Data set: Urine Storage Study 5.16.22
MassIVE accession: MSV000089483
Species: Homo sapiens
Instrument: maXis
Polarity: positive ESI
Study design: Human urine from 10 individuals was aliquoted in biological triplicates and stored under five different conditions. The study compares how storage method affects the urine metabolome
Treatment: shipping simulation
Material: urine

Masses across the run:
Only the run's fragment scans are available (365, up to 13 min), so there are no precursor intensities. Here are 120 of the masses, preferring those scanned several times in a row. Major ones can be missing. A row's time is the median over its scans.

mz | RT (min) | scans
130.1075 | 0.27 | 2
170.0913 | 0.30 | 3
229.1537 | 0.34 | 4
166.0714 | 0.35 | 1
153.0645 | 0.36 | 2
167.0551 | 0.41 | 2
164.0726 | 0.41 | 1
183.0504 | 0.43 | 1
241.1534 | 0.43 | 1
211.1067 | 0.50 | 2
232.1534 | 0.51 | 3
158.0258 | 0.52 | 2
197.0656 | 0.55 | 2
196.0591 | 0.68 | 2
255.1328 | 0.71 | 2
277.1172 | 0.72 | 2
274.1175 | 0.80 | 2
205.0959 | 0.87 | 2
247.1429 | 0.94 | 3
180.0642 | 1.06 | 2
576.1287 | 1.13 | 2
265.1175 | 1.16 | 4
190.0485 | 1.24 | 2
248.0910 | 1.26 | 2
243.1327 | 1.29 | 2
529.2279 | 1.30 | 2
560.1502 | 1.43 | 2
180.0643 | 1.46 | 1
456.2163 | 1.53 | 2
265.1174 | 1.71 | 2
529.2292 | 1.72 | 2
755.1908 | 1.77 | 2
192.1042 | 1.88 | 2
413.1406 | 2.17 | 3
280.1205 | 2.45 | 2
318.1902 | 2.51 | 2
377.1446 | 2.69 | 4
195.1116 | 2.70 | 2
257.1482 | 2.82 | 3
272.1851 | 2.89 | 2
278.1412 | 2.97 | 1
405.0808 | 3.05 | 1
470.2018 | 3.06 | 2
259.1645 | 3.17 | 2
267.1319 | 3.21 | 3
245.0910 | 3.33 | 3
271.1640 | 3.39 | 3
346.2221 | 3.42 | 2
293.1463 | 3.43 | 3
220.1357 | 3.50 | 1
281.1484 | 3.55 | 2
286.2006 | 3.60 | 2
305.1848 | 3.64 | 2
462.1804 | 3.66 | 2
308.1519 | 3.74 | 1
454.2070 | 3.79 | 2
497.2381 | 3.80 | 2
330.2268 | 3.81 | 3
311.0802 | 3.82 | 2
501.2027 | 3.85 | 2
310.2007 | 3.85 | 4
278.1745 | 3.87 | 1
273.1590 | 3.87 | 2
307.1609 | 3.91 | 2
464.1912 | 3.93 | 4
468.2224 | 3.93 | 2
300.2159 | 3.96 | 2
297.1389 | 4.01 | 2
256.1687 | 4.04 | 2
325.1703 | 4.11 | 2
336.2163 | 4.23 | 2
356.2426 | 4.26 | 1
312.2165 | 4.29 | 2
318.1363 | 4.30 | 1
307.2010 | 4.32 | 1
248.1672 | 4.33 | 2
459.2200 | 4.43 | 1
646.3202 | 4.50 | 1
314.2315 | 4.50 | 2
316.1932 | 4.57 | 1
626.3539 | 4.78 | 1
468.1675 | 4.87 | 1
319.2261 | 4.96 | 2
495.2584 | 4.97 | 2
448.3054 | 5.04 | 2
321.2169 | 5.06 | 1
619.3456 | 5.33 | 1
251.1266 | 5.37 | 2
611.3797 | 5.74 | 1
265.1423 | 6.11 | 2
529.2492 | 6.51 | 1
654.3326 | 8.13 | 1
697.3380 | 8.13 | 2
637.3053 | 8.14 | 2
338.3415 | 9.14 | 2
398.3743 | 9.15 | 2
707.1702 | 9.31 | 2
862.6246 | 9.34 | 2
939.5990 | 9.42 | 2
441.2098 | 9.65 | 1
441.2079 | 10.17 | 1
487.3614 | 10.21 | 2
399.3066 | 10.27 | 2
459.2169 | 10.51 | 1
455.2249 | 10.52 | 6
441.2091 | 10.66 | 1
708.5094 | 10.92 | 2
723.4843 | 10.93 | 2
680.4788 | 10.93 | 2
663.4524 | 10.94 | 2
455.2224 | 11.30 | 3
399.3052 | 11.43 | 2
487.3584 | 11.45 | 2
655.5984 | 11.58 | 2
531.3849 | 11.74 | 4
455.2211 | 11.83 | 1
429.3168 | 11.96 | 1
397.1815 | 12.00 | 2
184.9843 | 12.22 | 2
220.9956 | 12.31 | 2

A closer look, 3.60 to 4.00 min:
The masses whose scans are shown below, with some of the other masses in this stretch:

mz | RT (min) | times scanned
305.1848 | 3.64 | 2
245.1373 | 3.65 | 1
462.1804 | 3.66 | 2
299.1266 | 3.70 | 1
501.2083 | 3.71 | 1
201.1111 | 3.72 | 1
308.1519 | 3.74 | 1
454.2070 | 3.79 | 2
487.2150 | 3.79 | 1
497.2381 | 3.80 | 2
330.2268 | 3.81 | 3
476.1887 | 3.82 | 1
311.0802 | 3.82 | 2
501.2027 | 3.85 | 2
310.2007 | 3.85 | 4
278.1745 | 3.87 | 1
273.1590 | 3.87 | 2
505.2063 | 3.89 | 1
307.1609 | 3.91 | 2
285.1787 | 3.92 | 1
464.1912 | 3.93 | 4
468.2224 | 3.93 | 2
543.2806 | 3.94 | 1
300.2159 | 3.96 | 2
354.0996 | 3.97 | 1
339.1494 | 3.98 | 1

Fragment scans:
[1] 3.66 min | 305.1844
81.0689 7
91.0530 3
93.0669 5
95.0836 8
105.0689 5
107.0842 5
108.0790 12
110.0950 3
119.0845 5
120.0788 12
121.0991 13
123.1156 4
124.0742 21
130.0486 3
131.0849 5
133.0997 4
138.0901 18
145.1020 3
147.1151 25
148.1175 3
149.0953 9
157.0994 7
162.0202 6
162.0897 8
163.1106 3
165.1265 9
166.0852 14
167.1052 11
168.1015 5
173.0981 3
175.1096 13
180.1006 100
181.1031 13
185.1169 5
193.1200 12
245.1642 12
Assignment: Composition C17H25N2O3+; not identified further. This scan alone may not settle the call. Confidence 0.92.
Peak formulas, by exact mass: 193.1200: C12H17O2+ (C5H8N2O lost); 180.1006: C10H14NO2+ (C7H11NO lost); 175.1096: C12H15O+ (C5H10N2O2 lost); 167.1052: C10H15O2+ (C7H10N2O lost); 166.0852: C9H12NO2+ (C8H13NO lost); 165.1265: C11H17O+ (C6H8N2O2 lost); 162.0897: C10H12NO+ (C7H13NO2 lost); 157.0994: C12H13+ (C5H12N2O3 lost); 149.0953: C10H13O+ (C7H12N2O2 lost); 147.1151: C11H15+ (C6H10N2O3 lost); 138.0901: C8H12NO+ (C9H13NO2 lost); 131.0849: C10H11+ (C7H14N2O3 lost); 124.0742: C7H10NO+ (C10H15NO2 lost); 123.1156: C9H15+ (C8H10N2O3 lost); 121.0991: C9H13+ (C8H12N2O3 lost); 120.0788: C8H10N+ (C9H15NO3 lost); 119.0845: C9H11+ (C8H14N2O3 lost); 108.0790: C7H10N+ (C10H15NO3 lost); 107.0842: C8H11+ (C9H14N2O3 lost); 105.0689: C8H9+; 81.0689: C6H9+

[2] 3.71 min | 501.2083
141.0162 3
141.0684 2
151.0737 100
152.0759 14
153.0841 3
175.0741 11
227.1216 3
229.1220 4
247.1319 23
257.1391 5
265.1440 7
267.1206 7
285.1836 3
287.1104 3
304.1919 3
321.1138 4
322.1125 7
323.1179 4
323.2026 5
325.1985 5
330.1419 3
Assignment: Ion formula probably C25H34NaO9+. This ion alone may not settle the call. Confidence 0.60.
Peak formulas, by exact mass: 325.1985: C18H29O5+ (C7H5NaO4 lost); 267.1206: C14H19O5+; 247.1319: C15H19O3+; 175.0741: C11H11O2+; 151.0737: C9H11O2+

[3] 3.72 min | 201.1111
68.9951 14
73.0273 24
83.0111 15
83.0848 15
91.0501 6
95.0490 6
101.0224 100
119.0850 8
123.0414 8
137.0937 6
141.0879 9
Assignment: Ion C10H17O4+, likely [M+H]+ of C10H16O4; structure open. Confidence 0.73.
Peak formulas, by exact mass: 119.0850: C9H11+; 101.0224: C4H5O3+ (C6H12O lost); 95.0490: C6H7O+ (C4H10O3 lost); 83.0848: C6H11+ (C4H6O4 lost); 83.0111: C4H3O2+ (C6H14O2 lost); 73.0273: C3H5O2+ (C7H12O2 lost)

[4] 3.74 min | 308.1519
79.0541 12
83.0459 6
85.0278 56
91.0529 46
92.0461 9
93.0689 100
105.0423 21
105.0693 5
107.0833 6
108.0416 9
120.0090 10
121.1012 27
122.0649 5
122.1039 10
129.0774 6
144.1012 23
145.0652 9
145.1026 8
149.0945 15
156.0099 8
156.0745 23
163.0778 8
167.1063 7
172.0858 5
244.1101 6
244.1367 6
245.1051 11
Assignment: By mass alone: 144.1012 C7H14NO2+, 105.0693 C8H9+, 93.0689 C7H9+, 91.0529 C7H7+, 85.0278 C4H5O2+, 79.0541 C6H7+. Possible markers: 91.0529 (benzyl or tropylium). No confident formula. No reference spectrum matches.

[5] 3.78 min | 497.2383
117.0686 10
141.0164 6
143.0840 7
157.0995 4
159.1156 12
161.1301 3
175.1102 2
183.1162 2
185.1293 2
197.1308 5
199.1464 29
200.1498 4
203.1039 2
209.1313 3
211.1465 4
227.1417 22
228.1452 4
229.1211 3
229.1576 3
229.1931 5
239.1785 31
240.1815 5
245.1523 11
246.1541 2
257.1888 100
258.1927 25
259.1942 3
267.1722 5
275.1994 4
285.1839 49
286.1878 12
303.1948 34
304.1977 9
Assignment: Ion C25H37O10+, likely [M+H]+ of C25H36O10; structure open. Confidence 0.88.
Peak formulas, by exact mass: 285.1839: C19H25O2+; 275.1994: C18H27O2+; 267.1722: C19H23O+; 257.1888: C18H25O+; 245.1523: C16H21O2+; 239.1785: C18H23+; 229.1931: C17H25+; 227.1417: C16H19O+; 199.1464: C15H19+; 197.1308: C15H17+; 159.1156: C12H15+; 157.0995: C12H13+; 143.0840: C11H11+; 141.0164: C6H5O4+; 117.0686: C9H9+

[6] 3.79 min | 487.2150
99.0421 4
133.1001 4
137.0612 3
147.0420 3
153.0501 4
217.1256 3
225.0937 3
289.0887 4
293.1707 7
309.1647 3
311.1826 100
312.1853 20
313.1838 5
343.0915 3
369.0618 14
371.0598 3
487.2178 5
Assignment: Ion C21H36NaO11+, likely [M+Na]+ of C21H36O11; structure open. Confidence 0.82.
Peak formulas, by exact mass: 313.1838: C13H29O8+ (C8H7NaO3 lost); 311.1826: C17H27O5+ (C4H9NaO6 lost); 289.0887: C12H17O8+ (C9H19NaO3 lost); 133.1001: C10H13+

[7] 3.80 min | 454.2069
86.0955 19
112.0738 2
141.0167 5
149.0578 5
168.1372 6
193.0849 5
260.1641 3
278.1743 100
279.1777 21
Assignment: Ion C22H32NO9+, likely [M+H]+ of C22H31NO9; structure open.

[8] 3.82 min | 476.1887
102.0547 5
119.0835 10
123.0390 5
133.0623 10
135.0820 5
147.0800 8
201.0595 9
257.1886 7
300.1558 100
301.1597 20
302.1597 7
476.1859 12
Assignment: Comes out with scan 7, and the two masses fit one molecule, C22H31NO9, as [M+H]+ there and [M+Na]+ here. The ion is then C22H31NNaO9+.
Peak formulas, by exact mass: 476.1859: C22H31NNaO9+ precursor; 257.1886: C18H25O+; 201.0595: C5H13O8+; 147.0800: C10H11O+; 119.0835: C9H11+; 102.0547: C4H8NO2+

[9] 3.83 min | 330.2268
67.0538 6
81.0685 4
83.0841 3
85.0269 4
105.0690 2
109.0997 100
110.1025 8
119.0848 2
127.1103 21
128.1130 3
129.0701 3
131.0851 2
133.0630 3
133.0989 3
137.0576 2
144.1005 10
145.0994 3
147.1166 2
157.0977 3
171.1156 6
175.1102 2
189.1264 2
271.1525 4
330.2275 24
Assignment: Composition C17H32NO5+; not identified further. Confidence 0.91.
Peak formulas, by exact mass: 330.2275: C17H32NO5+ precursor; 171.1156: C13H15+; 144.1005: C7H14NO2+ (C10H18O3 lost); 127.1103: C8H15O+; 109.0997: C8H13+; 85.0269: C4H5O2+; 67.0538: C5H7+

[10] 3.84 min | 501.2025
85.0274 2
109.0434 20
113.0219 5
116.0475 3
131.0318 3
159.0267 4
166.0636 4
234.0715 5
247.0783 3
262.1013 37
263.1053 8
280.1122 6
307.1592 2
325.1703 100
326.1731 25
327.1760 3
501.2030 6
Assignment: Ion C26H30FN2O7+, likely [M+H]+ of C26H29FN2O7; structure open.

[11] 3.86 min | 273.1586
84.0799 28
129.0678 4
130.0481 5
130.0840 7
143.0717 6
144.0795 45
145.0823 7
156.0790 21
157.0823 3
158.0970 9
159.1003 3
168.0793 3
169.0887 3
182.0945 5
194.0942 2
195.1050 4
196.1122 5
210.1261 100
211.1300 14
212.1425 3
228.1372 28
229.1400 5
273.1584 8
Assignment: Ion C16H21N2O2+, likely [M+H]+ of C16H20N2O2; structure open. Confidence 0.84. Class: Carboxylic acids and derivatives. This scan alone may not settle the call.
Peak formulas, by exact mass: 273.1584: C16H21N2O2+ precursor; 228.1372: C15H18NO+ (CH3NO lost); 210.1261: C15H16N+ (CH5NO2 lost); 182.0945: C13H12N+ (C3H9NO2 lost); 156.0790: C11H10N+ (C5H11NO2 lost); 144.0795: C10H10N+ (C6H11NO2 lost); 129.0678: C10H9+ (C6H12N2O2 lost); 84.0799: C5H10N+ (C11H11NO2 lost)

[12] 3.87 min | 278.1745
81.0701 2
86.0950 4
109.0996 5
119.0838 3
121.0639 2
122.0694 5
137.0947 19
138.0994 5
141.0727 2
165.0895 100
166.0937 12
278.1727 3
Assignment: Composition C16H24NO3+; not identified further. Confidence 1.00.
Peak formulas, by exact mass: 278.1727: C16H24NO3+ precursor; 165.0895: C10H13O2+ (C6H11NO lost); 137.0947: C9H13O+ (C7H11NO2 lost); 109.0996: C8H13+ (C8H11NO3 lost)

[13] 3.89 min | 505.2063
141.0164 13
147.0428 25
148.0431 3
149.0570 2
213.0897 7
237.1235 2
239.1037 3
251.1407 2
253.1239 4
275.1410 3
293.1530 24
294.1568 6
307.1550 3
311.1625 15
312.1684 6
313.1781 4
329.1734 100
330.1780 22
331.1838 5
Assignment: Ion C26H33O10+, likely [M+H]+ of C26H32O10; structure open. Confidence 0.93.
Peak formulas, by exact mass: 329.1734: C20H25O4+ (C6H8O6 lost); 313.1781: C20H25O3+ (C6H8O7 lost); 311.1625: C20H23O3+ (C6H10O7 lost); 213.0897: C14H13O2+; 147.0428: C9H7O2+; 141.0164: C6H5O4+

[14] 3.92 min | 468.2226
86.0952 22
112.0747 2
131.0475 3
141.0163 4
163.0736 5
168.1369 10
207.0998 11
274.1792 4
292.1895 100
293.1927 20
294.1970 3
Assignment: Ion C23H34NO9+, likely [M+H]+ of C23H33NO9; structure open. Confidence 0.92.
Peak formulas, by exact mass: 292.1895: C17H26NO3+ (C6H8O6 lost); 207.0998: C12H15O3+; 168.1369: C10H18NO+; 163.0736: C10H11O2+; 141.0163: C6H5O4+; 86.0952: C5H12N+
Structure candidates for C23H33NO9 [M+H]+, most likely first: COc1cc(CCCCC(=O)N2CCCCC2)ccc1OC1OC(C(=O)O)C(O)C(O)C1O (in silico) (0.20); other (0.80)

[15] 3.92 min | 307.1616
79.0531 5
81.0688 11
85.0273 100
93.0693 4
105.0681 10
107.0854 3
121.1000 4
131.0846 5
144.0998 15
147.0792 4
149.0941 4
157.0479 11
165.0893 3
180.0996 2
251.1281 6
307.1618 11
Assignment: Ion formula probably C14H24N2NaO4+. This ion alone may not settle the call. Confidence 0.79.
Peak formulas, by exact mass: 307.1618: C14H24N2NaO4+ precursor; 157.0479: C7H9O4+ (C7H15N2Na lost); 147.0792: C10H11O+; 144.0998: C7H14NO2+ (C7H10NNaO2 lost); 131.0846: C10H11+; 121.1000: C9H13+ (C5H11N2NaO4 lost); 105.0681: C8H9+; 85.0273: C4H5O2+; 81.0688: C6H9+; 79.0531: C6H7+

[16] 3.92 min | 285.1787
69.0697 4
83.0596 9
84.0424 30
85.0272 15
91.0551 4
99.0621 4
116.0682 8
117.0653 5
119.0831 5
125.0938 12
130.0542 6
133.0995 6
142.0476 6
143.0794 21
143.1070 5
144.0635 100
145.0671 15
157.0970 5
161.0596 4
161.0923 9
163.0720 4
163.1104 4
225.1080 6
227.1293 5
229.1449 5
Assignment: Ion formula probably C14H25N2O4+. This scan alone may not settle the call. Confidence 0.70.
Peak formulas, by exact mass: 163.1104: C11H15O+ (C3H10N2O3 lost); 144.0635: C6H10NO3+ (C8H15NO lost); 143.0794: C6H11N2O2+ (C8H14O2 lost); 142.0476: C6H8NO3+ (C8H17NO lost); 133.0995: C10H13+ (C4H12N2O4 lost); 117.0653: C4H9N2O2+ (C10H16O2 lost); 85.0272: C4H5O2+; 83.0596: C4H7N2+; 69.0697: C5H9+

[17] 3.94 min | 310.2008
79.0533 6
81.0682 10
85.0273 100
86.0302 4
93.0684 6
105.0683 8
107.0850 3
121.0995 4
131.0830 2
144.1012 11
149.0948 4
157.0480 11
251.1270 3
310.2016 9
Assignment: Level 3: CAR 10:3 | C17H27NO4 | [M+H]+.
Peak formulas, by exact mass: 310.2016: C17H28NO4+ precursor; 157.0480: C7H9O4+ (C10H19N lost); 144.1012: C7H14NO2+ (C10H14O2 lost); 121.0995: C9H13+ (C8H15NO4 lost); 105.0683: C8H9+; 93.0684: C7H9+; 85.0273: C4H5O2+; 81.0682: C6H9+; 79.0533: C6H7+

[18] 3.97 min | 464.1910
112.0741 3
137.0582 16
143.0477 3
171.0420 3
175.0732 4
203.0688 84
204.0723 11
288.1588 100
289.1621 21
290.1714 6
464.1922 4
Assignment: Composition C23H30NO9+; not identified further.

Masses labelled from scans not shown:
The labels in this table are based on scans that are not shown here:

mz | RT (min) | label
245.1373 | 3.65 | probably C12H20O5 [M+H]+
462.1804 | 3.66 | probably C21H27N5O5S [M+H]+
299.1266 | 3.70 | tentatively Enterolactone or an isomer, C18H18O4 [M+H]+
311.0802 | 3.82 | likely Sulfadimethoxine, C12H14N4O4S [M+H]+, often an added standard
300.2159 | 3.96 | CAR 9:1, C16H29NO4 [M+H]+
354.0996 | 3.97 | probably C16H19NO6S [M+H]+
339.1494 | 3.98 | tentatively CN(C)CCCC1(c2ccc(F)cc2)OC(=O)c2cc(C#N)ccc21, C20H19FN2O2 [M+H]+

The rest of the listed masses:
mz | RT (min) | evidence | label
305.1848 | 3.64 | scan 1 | probably C17H25N2O3+
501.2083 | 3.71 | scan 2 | tentatively C25H34NaO9+
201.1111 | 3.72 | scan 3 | probably C10H16O4 [M+H]+
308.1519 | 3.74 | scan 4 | unlabelled
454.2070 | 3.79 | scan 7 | probably C22H31NO9 [M+H]+
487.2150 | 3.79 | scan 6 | probably C21H36O11 [M+Na]+
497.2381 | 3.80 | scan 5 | probably C25H36O10 [M+H]+
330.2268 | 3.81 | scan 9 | C17H32NO5+
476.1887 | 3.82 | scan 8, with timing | probably [M+Na]+ of the molecule that gives 454.2070 (C22H31NO9)
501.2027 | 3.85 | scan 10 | probably C26H29FN2O7 [M+H]+
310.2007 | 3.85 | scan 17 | CAR 10:3, C17H27NO4 [M+H]+
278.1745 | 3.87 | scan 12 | C16H24NO3+
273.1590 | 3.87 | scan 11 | probably C16H20N2O2 [M+H]+
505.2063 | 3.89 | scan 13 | probably C26H32O10 [M+H]+
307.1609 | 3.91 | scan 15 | tentatively C14H24N2NaO4+
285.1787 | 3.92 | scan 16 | tentatively C14H25N2O4+
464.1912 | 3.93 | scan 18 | probably C23H30NO9+
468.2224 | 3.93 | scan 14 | probably C23H33NO9 [M+H]+
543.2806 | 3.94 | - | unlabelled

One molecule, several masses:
- At 3.79 min, 2 masses probably come from one molecule, C22H31NO9: 454.2070 [M+H]+ and 476.1887 [M+Na]+.